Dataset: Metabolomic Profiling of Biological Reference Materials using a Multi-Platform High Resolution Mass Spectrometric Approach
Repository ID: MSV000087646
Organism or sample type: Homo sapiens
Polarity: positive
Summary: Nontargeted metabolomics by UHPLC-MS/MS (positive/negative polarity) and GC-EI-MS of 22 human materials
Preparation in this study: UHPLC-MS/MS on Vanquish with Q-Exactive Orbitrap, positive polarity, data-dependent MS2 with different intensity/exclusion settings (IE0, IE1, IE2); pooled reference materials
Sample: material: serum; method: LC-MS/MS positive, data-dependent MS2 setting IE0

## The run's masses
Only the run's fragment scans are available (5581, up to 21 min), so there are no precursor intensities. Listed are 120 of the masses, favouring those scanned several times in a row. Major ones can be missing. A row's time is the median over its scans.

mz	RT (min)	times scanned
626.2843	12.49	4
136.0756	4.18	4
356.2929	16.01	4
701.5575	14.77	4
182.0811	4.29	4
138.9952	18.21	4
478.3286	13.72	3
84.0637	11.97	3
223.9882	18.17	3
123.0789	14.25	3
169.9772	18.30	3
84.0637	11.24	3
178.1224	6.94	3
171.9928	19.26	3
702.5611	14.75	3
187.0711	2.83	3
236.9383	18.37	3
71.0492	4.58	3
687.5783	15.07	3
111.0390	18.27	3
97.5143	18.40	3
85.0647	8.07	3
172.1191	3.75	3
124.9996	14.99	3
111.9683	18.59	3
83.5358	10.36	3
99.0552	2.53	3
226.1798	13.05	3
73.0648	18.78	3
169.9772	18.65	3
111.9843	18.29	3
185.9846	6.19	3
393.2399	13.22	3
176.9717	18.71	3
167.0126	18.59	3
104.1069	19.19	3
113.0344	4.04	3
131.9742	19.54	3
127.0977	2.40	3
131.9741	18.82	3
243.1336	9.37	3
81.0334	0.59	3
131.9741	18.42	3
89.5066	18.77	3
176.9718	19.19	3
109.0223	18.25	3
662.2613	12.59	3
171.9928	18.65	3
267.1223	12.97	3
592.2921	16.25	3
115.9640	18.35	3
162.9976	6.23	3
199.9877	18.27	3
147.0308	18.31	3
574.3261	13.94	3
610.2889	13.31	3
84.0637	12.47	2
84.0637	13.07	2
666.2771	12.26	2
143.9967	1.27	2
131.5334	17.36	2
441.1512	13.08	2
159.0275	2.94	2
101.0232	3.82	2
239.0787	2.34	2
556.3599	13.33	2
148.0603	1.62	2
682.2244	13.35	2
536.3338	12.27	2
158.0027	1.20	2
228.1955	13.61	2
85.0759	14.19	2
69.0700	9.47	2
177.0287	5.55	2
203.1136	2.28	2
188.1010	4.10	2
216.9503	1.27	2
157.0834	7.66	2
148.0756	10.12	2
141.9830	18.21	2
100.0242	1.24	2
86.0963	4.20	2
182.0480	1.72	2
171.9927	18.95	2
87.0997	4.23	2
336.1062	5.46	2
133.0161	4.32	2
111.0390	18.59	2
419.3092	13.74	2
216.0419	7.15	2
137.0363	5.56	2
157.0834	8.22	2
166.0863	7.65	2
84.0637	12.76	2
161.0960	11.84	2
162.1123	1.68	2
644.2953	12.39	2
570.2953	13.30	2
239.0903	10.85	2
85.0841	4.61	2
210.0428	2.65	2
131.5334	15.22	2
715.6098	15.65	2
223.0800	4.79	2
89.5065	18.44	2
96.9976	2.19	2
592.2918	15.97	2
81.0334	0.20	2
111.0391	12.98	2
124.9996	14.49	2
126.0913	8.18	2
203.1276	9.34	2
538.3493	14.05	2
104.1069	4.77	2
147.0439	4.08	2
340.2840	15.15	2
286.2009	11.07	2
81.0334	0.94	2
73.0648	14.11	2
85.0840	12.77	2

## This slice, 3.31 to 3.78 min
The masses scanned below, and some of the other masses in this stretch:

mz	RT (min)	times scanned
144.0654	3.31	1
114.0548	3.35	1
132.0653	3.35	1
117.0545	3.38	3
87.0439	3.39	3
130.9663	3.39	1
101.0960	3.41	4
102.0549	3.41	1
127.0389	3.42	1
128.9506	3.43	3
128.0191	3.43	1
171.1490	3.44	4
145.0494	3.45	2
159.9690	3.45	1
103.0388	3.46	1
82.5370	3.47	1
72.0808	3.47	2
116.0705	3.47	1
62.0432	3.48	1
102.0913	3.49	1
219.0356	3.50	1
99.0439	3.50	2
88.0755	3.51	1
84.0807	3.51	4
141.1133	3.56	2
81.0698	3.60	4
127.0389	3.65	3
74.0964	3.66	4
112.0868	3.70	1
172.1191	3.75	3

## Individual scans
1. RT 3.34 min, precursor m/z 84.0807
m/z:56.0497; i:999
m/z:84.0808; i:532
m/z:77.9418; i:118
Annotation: Ion formula C5H10N+; adduct and structure open. Confidence 1.00.
Peaks:
- 84.0808: precursor
- 56.0497: C3H6N+ loss of C2H4
Structure candidates for C5H9N [M+H]+, most likely first:
- Pentanenitrile, CCCCC#N: 0.06
- 2-Methylbutyronitrile, CCC(C)C#N: 0.06
- none of these: 0.88

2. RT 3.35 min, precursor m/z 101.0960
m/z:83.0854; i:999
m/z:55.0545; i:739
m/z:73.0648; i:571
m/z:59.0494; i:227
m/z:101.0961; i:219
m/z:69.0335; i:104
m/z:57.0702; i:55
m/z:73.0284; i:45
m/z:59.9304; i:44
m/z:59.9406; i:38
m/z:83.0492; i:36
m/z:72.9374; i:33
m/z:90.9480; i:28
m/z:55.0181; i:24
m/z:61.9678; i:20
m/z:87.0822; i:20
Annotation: Ion C6H13O+, likely [M+H]+ of C6H12O; structure open. Confidence 0.79.
Peaks:
- 101.0961: precursor
- 83.0854: C6H11+ loss of H2O
- 73.0648: C4H9O+ loss of C2H4
- 59.0494: C3H7O+ loss of C3H6
- 57.0702: C4H9+ loss of C2H4O
- 55.0545: C4H7+ loss of C2H6O

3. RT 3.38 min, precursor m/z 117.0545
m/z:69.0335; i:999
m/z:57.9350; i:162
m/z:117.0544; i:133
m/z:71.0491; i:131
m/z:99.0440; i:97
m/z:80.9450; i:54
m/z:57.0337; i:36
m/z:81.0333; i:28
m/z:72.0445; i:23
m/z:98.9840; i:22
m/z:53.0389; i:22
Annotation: Ion C5H9O3+, likely [M+H]+ of C5H8O3; structure open. Confidence 0.87.
Peaks:
- 117.0544: precursor
- 99.0440: C5H7O2+ loss of H2O
- 71.0491: C4H7O+ loss of CH2O2
- 69.0335: C4H5O+ loss of CH4O2
Structure candidates, most likely first:
- 3,7-dioxabicyclo[4.1.0]heptan-5-ol, OC1COCC2OC12 as [M+H]+: 0.05
- 2,5-Anhydro-xylitol, OCC1OCC(O)C1O as [M+H-H2O]+: 0.04
- 2-(hydroxymethyl)-2,3-dihydrofuran-3-ol, OCC1OC=CC1O as [M+H]+: 0.04
- 2,6-dioxabicyclo[3.2.0]heptan-4-ol, OC1COC2COC12 as [M+H]+: 0.03
- none of these: 0.84

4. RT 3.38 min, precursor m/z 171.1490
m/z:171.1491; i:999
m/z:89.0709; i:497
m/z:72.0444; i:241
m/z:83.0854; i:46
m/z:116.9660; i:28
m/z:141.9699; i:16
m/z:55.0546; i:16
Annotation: Ion C9H19N2O+, likely [M+H]+ of C9H18N2O; structure open. Confidence 0.90.
Peaks:
- 171.1491: precursor
- 89.0709: C3H9N2O+ loss of C6H10
- 83.0854: C6H11+ loss of C3H8N2O
- 72.0444: C3H6NO+ loss of C6H13N
Structure candidates for C9H18N2O [M+H]+, most likely first:
- 3-Cyclohexyl-1,1-dimethylurea, CN(C)C(=O)NC1CCCCC1: 0.28
- none of these: 0.72

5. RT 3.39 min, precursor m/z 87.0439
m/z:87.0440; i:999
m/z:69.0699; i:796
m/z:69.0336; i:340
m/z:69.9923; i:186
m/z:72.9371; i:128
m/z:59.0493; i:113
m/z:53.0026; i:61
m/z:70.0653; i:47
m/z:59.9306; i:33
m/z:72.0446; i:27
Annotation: Ion formula C4H7O2+; adduct and structure open. This scan alone may not settle the call.

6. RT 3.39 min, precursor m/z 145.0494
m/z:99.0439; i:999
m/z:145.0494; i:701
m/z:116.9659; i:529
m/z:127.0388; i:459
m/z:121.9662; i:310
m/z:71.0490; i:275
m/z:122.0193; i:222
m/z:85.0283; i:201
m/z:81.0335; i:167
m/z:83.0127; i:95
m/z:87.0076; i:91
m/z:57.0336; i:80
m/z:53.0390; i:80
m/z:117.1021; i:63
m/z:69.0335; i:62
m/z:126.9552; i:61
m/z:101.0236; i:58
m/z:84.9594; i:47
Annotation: Ion formula C6H9O4+; adduct and structure open. Confidence 1.00.
Peaks:
- 145.0494: precursor
- 127.0388: C6H7O3+ loss of H2O
- 101.0236: C4H5O3+ loss of C2H4O
- 99.0439: C5H7O2+ loss of CH2O2
- 87.0076: C3H3O3+ loss of C3H6O
- 85.0283: C4H5O2+ loss of C2H4O2
- 83.0127: C4H3O2+ loss of C2H6O2
- 81.0335: C5H5O+ loss of CH2O2 + H2O
- 71.0490: C4H7O+ loss of C2H2O3
- 69.0335: C4H5O+ loss of C2H4O3
- 57.0336: C3H5O+ loss of C3H4O3
- 53.0390: C4H5+ loss of C2H4O4

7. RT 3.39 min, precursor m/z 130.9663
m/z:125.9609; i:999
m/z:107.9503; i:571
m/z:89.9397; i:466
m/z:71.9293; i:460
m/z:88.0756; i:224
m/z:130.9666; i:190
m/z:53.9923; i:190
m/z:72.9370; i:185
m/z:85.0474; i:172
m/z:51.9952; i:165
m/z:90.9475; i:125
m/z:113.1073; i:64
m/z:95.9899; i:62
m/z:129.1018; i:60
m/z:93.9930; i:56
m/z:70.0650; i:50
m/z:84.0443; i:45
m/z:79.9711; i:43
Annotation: Reads as iron adduct ion (FeC2H5NO2+). Confidence 0.97.

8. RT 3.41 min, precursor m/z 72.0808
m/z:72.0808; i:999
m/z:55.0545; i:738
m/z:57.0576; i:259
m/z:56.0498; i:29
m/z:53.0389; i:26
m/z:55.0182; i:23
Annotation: Ion C4H10N+, likely [M+H]+ of C4H9N; structure open. Confidence 0.92.
Peaks:
- 72.0808: precursor
- 55.0545: C4H7+ loss of NH3
Structure candidates, most likely first:
- Pyrrolidine, C1CCNC1 as [M+H]+: 0.19
- 1-amino-2-methylpropan-2-ol, CC(C)(O)CN as [M+H-H2O]+: 0.05
- none of these: 0.76

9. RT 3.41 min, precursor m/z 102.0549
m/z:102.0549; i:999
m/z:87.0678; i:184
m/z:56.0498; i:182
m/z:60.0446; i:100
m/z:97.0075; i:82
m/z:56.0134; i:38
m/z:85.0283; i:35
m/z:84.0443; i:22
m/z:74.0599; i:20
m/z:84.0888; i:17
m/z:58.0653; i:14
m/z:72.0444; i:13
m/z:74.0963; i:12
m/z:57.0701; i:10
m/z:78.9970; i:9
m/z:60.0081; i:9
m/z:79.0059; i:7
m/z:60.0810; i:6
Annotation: Ion formula C4H8NO2+; adduct and structure open. Confidence 1.00.
Peaks:
- 102.0549: precursor
- 85.0283: C4H5O2+ loss of NH3
- 84.0443: C4H6NO+ loss of H2O
- 74.0599: C3H8NO+ loss of CO
- 72.0444: C3H6NO+ loss of CH2O
- 60.0446: C2H6NO+ loss of C2H2O
- 60.0081: CH2NO2+ loss of C3H6
- 58.0653: C3H8N+ loss of CO2
- 56.0498: C3H6N+ loss of CH2O2
- 56.0134: C2H2NO+ loss of C2H6O

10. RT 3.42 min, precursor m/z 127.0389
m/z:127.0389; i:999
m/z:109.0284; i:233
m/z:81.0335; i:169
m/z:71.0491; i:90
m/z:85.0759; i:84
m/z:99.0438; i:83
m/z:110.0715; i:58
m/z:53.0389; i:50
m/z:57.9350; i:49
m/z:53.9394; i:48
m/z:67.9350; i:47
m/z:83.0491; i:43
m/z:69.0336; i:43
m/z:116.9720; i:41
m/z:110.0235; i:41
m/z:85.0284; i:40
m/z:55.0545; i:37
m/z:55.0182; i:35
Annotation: Ion formula C6H7O3+; adduct and structure open. Confidence 1.00.
Peaks:
- 127.0389: precursor
- 109.0284: C6H5O2+ loss of H2O
- 99.0438: C5H7O2+ loss of CO
- 85.0284: C4H5O2+ loss of C2H2O
- 83.0491: C5H7O+ loss of CO2
- 81.0335: C5H5O+ loss of CH2O2
- 71.0491: C4H7O+ loss of C2O2
- 69.0336: C4H5O+ loss of C2H2O2
- 55.0545: C4H7+ loss of C2O3
- 55.0182: C3H3O+ loss of C3H4O2
- 53.0389: C4H5+ loss of C2H2O3

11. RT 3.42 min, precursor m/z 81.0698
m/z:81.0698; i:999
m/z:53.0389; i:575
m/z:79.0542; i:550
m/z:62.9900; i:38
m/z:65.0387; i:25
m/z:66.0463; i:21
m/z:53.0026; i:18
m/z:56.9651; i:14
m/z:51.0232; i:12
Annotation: Ion formula C6H9+; adduct and structure open. Confidence 0.99.
Peaks:
- 81.0698: precursor
- 65.0387: C5H5+ loss of CH4
- 53.0389: C4H5+ loss of C2H4

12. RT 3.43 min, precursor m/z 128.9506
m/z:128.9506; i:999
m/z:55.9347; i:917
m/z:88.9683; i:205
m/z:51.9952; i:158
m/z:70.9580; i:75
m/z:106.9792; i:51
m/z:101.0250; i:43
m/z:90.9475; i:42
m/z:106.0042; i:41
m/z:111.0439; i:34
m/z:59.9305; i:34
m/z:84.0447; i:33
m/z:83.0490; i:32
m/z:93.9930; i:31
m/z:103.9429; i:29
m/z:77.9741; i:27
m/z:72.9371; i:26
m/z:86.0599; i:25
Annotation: Likely inorganic or metal-containing ion. Confidence 0.80.

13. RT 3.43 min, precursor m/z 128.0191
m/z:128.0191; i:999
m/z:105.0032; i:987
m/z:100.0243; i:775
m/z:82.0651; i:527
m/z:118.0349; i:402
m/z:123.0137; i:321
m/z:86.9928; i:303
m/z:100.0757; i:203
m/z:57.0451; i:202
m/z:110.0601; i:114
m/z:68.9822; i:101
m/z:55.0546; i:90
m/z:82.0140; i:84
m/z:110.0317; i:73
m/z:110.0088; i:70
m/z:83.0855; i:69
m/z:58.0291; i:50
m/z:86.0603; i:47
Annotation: Reads as magnesium adduct ion (MgC3H6NO3+). Confidence 0.73.

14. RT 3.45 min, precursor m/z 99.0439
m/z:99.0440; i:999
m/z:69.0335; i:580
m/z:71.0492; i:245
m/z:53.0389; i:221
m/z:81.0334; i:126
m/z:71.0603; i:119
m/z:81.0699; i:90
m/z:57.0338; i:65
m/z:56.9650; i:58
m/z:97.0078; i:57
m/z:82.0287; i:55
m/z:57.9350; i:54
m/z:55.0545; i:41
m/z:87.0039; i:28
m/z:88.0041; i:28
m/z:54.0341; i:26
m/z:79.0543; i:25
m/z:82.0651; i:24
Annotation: Ion formula C5H7O2+; adduct and structure open. Confidence 1.00.
Peaks:
- 99.0440: precursor
- 81.0334: C5H5O+ loss of H2O
- 71.0492: C4H7O+ loss of CO
- 69.0335: C4H5O+ loss of CH2O
- 57.0338: C3H5O+ loss of C2H2O
- 55.0545: C4H7+ loss of CO2
- 53.0389: C4H5+ loss of CH2O2
Structure candidates for C5H6O2 [M+H]+, most likely first:
- Furfuryl alcohol, OCc1ccco1: 0.06
- 2-oxopent-3-enal, CC=CC(=O)C=O: 0.06
- 2H-pyran-5-one, O=C1C=CCOC1: 0.03
- none of these: 0.85

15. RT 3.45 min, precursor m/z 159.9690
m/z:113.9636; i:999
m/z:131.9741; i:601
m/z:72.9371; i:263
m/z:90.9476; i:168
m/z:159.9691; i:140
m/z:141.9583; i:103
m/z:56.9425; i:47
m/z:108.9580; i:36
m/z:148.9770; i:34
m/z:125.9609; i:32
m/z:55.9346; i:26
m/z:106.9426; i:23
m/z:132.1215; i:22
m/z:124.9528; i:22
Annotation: Likely inorganic or metal-containing ion. Confidence 0.80.

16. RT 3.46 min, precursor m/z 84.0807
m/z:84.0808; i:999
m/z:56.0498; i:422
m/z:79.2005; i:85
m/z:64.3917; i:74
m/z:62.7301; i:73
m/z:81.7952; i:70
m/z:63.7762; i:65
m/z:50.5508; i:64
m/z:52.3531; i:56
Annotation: Ion formula C5H10N+; adduct and structure open. This scan alone may not settle the call.

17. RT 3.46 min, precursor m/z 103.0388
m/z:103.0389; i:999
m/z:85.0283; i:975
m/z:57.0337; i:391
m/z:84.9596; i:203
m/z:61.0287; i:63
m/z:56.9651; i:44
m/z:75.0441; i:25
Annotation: Ion C4H7O3+, likely [M+H]+ of C4H6O3; structure open. Confidence 0.98.
Peaks:
- 103.0389: precursor
- 85.0283: C4H5O2+ loss of H2O
- 61.0287: C2H5O2+ loss of C2H2O
- 57.0337: C3H5O+ loss of CH2O2
Structure candidates for C4H6O3 [M+H]+, most likely first:
- Acetoacetic acid, CC(=O)CC(=O)O: 0.09
- O=C1CC(O)CO1: 0.06
- 3,4-dihydroxybut-3-en-2-one, CC(=O)C(O)=CO: 0.05
- none of these: 0.80

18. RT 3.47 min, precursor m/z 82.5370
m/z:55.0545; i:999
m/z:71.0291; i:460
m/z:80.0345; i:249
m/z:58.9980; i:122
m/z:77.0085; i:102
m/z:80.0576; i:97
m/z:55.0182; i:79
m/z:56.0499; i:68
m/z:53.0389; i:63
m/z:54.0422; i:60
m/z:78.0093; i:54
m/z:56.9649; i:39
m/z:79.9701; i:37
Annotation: Unknown.

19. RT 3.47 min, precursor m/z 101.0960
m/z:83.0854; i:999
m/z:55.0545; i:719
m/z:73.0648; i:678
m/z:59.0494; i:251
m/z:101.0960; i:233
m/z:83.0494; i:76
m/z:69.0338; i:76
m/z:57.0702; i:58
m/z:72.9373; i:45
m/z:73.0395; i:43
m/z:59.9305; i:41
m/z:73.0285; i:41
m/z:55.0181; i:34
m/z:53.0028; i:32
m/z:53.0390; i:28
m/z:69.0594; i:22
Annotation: Ion C6H13O+, likely [M+H]+ of C6H12O; structure open. Confidence 0.79.
Peaks:
- 101.0960: precursor
- 83.0854: C6H11+ loss of H2O
- 73.0648: C4H9O+ loss of C2H4
- 59.0494: C3H7O+ loss of C3H6
- 57.0702: C4H9+ loss of C2H4O
- 55.0545: C4H7+ loss of C2H6O

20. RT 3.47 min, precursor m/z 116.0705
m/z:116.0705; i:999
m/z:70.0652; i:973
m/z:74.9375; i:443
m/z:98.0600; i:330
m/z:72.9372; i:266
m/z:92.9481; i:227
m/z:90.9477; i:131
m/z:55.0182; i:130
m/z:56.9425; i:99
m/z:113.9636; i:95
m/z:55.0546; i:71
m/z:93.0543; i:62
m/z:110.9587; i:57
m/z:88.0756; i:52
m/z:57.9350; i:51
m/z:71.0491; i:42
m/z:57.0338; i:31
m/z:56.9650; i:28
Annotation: Likely Proline, O=C(O)C1CCCN1 (C5H9NO2, [M+H]+). Confidence 0.80. Likely class: Carboxylic acids and derivatives.
Peaks:
- 116.0705: precursor
- 98.0600: C5H8NO+ loss of H2O
- 88.0756: C4H10NO+ loss of CO
- 71.0491: C4H7O+ loss of CH3NO
- 70.0652: C4H8N+ pyrrolinium (proline/pyrrolidine immonium)
- 55.0546: C4H7+ loss of CH3NO2
- 55.0182: C3H3O+ loss of C2H7NO
Structure candidates for C5H9NO2 [M+H]+, most likely first:
- Proline, O=C(O)C1CCCN1: 0.80
- none of these: 0.20

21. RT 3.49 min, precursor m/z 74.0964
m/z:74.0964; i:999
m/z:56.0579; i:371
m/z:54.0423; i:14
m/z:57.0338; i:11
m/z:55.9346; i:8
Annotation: Ion formula C4H12N+; adduct and structure open.

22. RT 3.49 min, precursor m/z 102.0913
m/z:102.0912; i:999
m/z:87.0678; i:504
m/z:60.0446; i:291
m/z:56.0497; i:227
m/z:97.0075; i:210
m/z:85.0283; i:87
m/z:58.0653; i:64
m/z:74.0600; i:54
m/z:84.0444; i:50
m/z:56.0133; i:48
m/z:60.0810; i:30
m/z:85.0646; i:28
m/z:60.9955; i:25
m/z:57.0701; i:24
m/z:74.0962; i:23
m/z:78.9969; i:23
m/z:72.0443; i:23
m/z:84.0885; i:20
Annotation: Ion formula C5H12NO+; adduct and structure open. Confidence 1.00.
Peaks:
- 102.0912: precursor
- 85.0646: C5H9O+ loss of NH3
- 74.0962: C4H12N+ loss of CO
- 74.0600: C3H8NO+ loss of C2H4
- 72.0443: C3H6NO+ loss of C2H6
- 60.0810: C3H10N+ loss of C2H2O
- 60.0446: C2H6NO+ loss of C3H6
- 58.0653: C3H8N+ loss of C2H4O
- 57.0701: C4H9+ loss of CH3NO
- 56.0497: C3H6N+ loss of C2H6O

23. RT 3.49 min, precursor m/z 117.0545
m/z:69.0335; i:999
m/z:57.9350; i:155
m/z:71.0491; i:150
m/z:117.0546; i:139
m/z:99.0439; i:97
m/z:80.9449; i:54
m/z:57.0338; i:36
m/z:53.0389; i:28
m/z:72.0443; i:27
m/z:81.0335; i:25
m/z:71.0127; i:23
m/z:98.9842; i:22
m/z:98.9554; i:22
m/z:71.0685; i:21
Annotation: Ion C5H9O3+, likely [M+H]+ of C5H8O3; structure open. Confidence 0.88.
Peaks:
- 117.0546: precursor
- 99.0439: C5H7O2+ loss of H2O
- 71.0491: C4H7O+ loss of CH2O2
- 69.0335: C4H5O+ loss of CH4O2
Structure candidates, most likely first:
- 3,7-dioxabicyclo[4.1.0]heptan-5-ol, OC1COCC2OC12 as [M+H]+: 0.05
- 2,5-Anhydro-xylitol, OCC1OCC(O)C1O as [M+H-H2O]+: 0.04
- 2-(hydroxymethyl)-2,3-dihydrofuran-3-ol, OCC1OC=CC1O as [M+H]+: 0.04
- 2,6-dioxabicyclo[3.2.0]heptan-4-ol, OC1COC2COC12 as [M+H]+: 0.03
- none of these: 0.84

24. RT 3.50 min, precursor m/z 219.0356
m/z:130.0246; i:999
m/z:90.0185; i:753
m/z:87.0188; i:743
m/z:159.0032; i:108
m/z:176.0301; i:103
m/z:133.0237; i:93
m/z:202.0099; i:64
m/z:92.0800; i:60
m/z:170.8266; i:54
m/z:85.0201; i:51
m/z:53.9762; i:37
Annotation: Ion C5H7N4O6+, likely [M+H]+ of C5H6N4O6; structure open. Confidence 0.84. Likely class: Carboxylic acids and derivatives.
Peaks:
- 202.0099: C5H4N3O6+ loss of NH3
- 176.0301: C4H6N3O5+ loss of HNCO
- 159.0032: C4H3N2O5+ loss of CH4N2O
- 133.0237: C3H5N2O4+ loss of C2H2N2O2
- 130.0246: C3H4N3O3+ loss of C2H3NO3
- 90.0185: C2H4NO3+
- 87.0188: C2H3N2O2+
Structure candidates for C5H6N4O6 [M+H]+, most likely first:
- NC(=O)NC(=O)NC(=O)NC(=O)C(=O)O (in silico): 0.14
- none of these: 0.86

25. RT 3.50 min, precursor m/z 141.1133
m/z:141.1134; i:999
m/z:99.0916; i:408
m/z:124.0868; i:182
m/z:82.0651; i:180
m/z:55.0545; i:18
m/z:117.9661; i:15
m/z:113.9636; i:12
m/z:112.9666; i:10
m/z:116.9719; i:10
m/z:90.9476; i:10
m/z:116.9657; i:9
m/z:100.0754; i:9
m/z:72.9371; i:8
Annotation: Tentatively 2-(4-cyanobutyl)guanidine, N#CCCCCN=C(N)N (C6H12N4, [M+H]+). Confidence 0.53.
Peaks:
- 141.1134: precursor
- 124.0868: C6H10N3+ loss of NH3
- 99.0916: C5H11N2+ loss of CH2N2
- 82.0651: C5H8N+ loss of CH5N3
- 55.0545: C4H7+ loss of C2H6N4
Structure candidates for C6H12N4 [M+H]+, most likely first:
- 2-(4-cyanobutyl)guanidine, N#CCCCCN=C(N)N: 0.53
- none of these: 0.47

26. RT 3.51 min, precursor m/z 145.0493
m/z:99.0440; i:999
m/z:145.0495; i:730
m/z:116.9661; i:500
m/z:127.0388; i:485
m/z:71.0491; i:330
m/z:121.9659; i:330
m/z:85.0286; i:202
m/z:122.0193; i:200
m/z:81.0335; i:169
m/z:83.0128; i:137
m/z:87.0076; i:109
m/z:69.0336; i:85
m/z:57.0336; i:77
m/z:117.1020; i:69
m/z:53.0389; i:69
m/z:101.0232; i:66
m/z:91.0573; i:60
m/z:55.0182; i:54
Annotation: Ion formula C6H9O4+; adduct and structure open. Confidence 1.00.
Peaks:
- 145.0495: precursor
- 127.0388: C6H7O3+ loss of H2O
- 101.0232: C4H5O3+ loss of C2H4O
- 99.0440: C5H7O2+ loss of CH2O2
- 87.0076: C3H3O3+ loss of C3H6O
- 85.0286: C4H5O2+ loss of C2H4O2
- 83.0128: C4H3O2+ loss of C2H6O2
- 81.0335: C5H5O+ loss of CH2O2 + H2O
- 71.0491: C4H7O+ loss of C2H2O3
- 69.0336: C4H5O+ loss of C2H4O3
- 57.0336: C3H5O+ loss of C3H4O3
- 55.0182: C3H3O+ loss of C3H6O3
- 53.0389: C4H5+ loss of C2H4O4

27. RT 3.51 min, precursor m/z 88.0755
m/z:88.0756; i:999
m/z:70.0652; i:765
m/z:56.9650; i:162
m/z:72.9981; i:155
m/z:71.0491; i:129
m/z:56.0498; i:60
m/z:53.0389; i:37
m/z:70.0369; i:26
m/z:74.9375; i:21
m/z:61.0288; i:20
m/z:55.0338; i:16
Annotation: Ion C4H10NO+, likely [M+H]+ of C4H9NO; structure open. Confidence 0.95.
Peaks:
- 88.0756: precursor
- 71.0491: C4H7O+ loss of NH3
- 70.0652: C4H8N+ loss of H2O
- 56.0498: C3H6N+ loss of CH4O
- 53.0389: C4H5+ loss of H2O + NH3
Structure candidates for C4H9NO [M+H]+, most likely first:
- 3-iminobutan-2-ol, CC(=N)C(C)O: 0.09
- 4-iminobutan-2-ol, CC(O)CC=N: 0.08
- 4-iminobutan-1-ol, N=CCCCO: 0.05
- none of these: 0.78

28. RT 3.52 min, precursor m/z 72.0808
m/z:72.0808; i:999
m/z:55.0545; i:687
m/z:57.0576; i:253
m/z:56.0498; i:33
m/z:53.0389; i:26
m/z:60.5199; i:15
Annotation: Ion C4H10N+, likely [M+H]+ of C4H9N; structure open. Confidence 0.92.
Peaks:
- 72.0808: precursor
- 56.0498: C3H6N+ loss of CH4
- 55.0545: C4H7+ loss of NH3
Structure candidates, most likely first:
- Pyrrolidine, C1CCNC1 as [M+H]+: 0.38
- 1-amino-2-methylpropan-2-ol, CC(C)(O)CN as [M+H-H2O]+: 0.05
- none of these: 0.57

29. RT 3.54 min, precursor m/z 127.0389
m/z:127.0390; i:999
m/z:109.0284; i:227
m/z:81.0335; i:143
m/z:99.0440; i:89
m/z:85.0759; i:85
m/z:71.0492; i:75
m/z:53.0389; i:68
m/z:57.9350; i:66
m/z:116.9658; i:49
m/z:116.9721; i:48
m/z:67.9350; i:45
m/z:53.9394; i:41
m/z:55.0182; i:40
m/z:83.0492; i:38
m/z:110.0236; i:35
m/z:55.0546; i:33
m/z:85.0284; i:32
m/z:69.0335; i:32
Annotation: Ion formula C6H7O3+; adduct and structure open. Confidence 1.00.
Peaks:
- 127.0390: precursor
- 109.0284: C6H5O2+ loss of H2O
- 99.0440: C5H7O2+ loss of CO
- 85.0284: C4H5O2+ loss of C2H2O
- 83.0492: C5H7O+ loss of CO2
- 81.0335: C5H5O+ loss of CH2O2
- 71.0492: C4H7O+ loss of C2O2
- 69.0335: C4H5O+ loss of C2H2O2
- 55.0546: C4H7+ loss of C2O3
- 55.0182: C3H3O+ loss of C3H4O2
- 53.0389: C4H5+ loss of C2H2O3

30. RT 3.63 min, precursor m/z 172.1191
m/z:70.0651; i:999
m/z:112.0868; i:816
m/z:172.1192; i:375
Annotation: Ion C6H14N5O+, likely [M+H]+ of C6H13N5O; structure open. Confidence 0.87.
Peaks:
- 172.1192: precursor
- 112.0868: C5H10N3+ loss of CH4N2O
- 70.0651: C4H8N+

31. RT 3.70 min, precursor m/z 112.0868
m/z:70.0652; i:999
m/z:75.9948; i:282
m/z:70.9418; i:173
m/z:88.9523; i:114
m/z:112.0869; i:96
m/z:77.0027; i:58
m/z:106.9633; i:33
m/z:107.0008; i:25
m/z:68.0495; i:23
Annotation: Ion C5H10N3+, likely [M+H]+ of C5H9N3; structure open. Confidence 0.72.
Peaks:
- 112.0869: precursor
- 70.0652: C4H8N+ loss of CH2N2
Structure candidates for C5H9N3 [M+H]+, most likely first:
- 2,5-dihydropyrrole-1-carboximidamide, N=C(N)N1CC=CC1: 0.12
- pyrrolidin-2-ylcyanamide, N#CNC1CCCN1: 0.12
- none of these: 0.76

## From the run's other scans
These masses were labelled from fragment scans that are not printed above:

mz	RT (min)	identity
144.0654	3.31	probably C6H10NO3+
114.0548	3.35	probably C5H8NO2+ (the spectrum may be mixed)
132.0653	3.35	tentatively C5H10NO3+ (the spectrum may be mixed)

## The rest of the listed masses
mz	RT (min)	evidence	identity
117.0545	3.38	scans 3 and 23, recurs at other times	probably C5H8O3 [M+H]+ (perhaps background, or a peak's tail)
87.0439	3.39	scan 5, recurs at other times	probably C4H7O2+ (perhaps background, or a peak's tail)
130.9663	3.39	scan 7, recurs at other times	probably an iron adduct ion (perhaps background, or a peak's tail)
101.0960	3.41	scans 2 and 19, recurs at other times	probably C6H12O [M+H]+ (perhaps background, or a peak's tail)
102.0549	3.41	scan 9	C4H8NO2+
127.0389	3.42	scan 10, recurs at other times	C6H7O3+ (perhaps background, or a peak's tail)
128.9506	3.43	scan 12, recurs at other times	probably an inorganic or metal-containing ion (perhaps background, or a peak's tail)
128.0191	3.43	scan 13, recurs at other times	probably a magnesium adduct ion (perhaps background, or a peak's tail)
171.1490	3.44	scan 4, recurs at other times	probably C9H18N2O [M+H]+ (perhaps background, or a peak's tail)
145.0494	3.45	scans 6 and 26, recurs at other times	C6H9O4+ (perhaps background, or a peak's tail)
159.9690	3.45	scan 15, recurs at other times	probably an inorganic or metal-containing ion (perhaps background, or a peak's tail)
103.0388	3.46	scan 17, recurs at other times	probably C4H6O3 [M+H]+ (perhaps background, or a peak's tail)
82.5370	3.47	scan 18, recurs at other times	no label (perhaps background, or a peak's tail)
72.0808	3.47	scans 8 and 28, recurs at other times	probably C4H9N [M+H]+ (perhaps background, or a peak's tail)
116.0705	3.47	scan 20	likely Proline, C5H9NO2 [M+H]+
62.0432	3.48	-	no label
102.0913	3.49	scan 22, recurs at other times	C5H12NO+ (perhaps background, or a peak's tail)
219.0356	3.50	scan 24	probably C5H6N4O6 [M+H]+
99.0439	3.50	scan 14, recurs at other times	C5H7O2+ (perhaps background, or a peak's tail)
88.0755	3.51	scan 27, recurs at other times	probably C4H9NO [M+H]+ (perhaps background, or a peak's tail)
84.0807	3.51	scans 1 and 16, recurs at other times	C5H10N+ (perhaps background, or a peak's tail)
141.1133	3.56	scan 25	tentatively 2-(4-cyanobutyl)guanidine, C6H12N4 [M+H]+
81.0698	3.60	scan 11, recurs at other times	C6H9+ (perhaps background, or a peak's tail)
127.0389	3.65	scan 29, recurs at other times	C6H7O3+ (perhaps background, or a peak's tail)
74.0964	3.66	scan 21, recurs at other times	probably C4H12N+ (perhaps background, or a peak's tail)
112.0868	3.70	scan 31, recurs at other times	probably C5H9N3 [M+H]+ (perhaps background, or a peak's tail)
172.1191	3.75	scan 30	probably C6H13N5O [M+H]+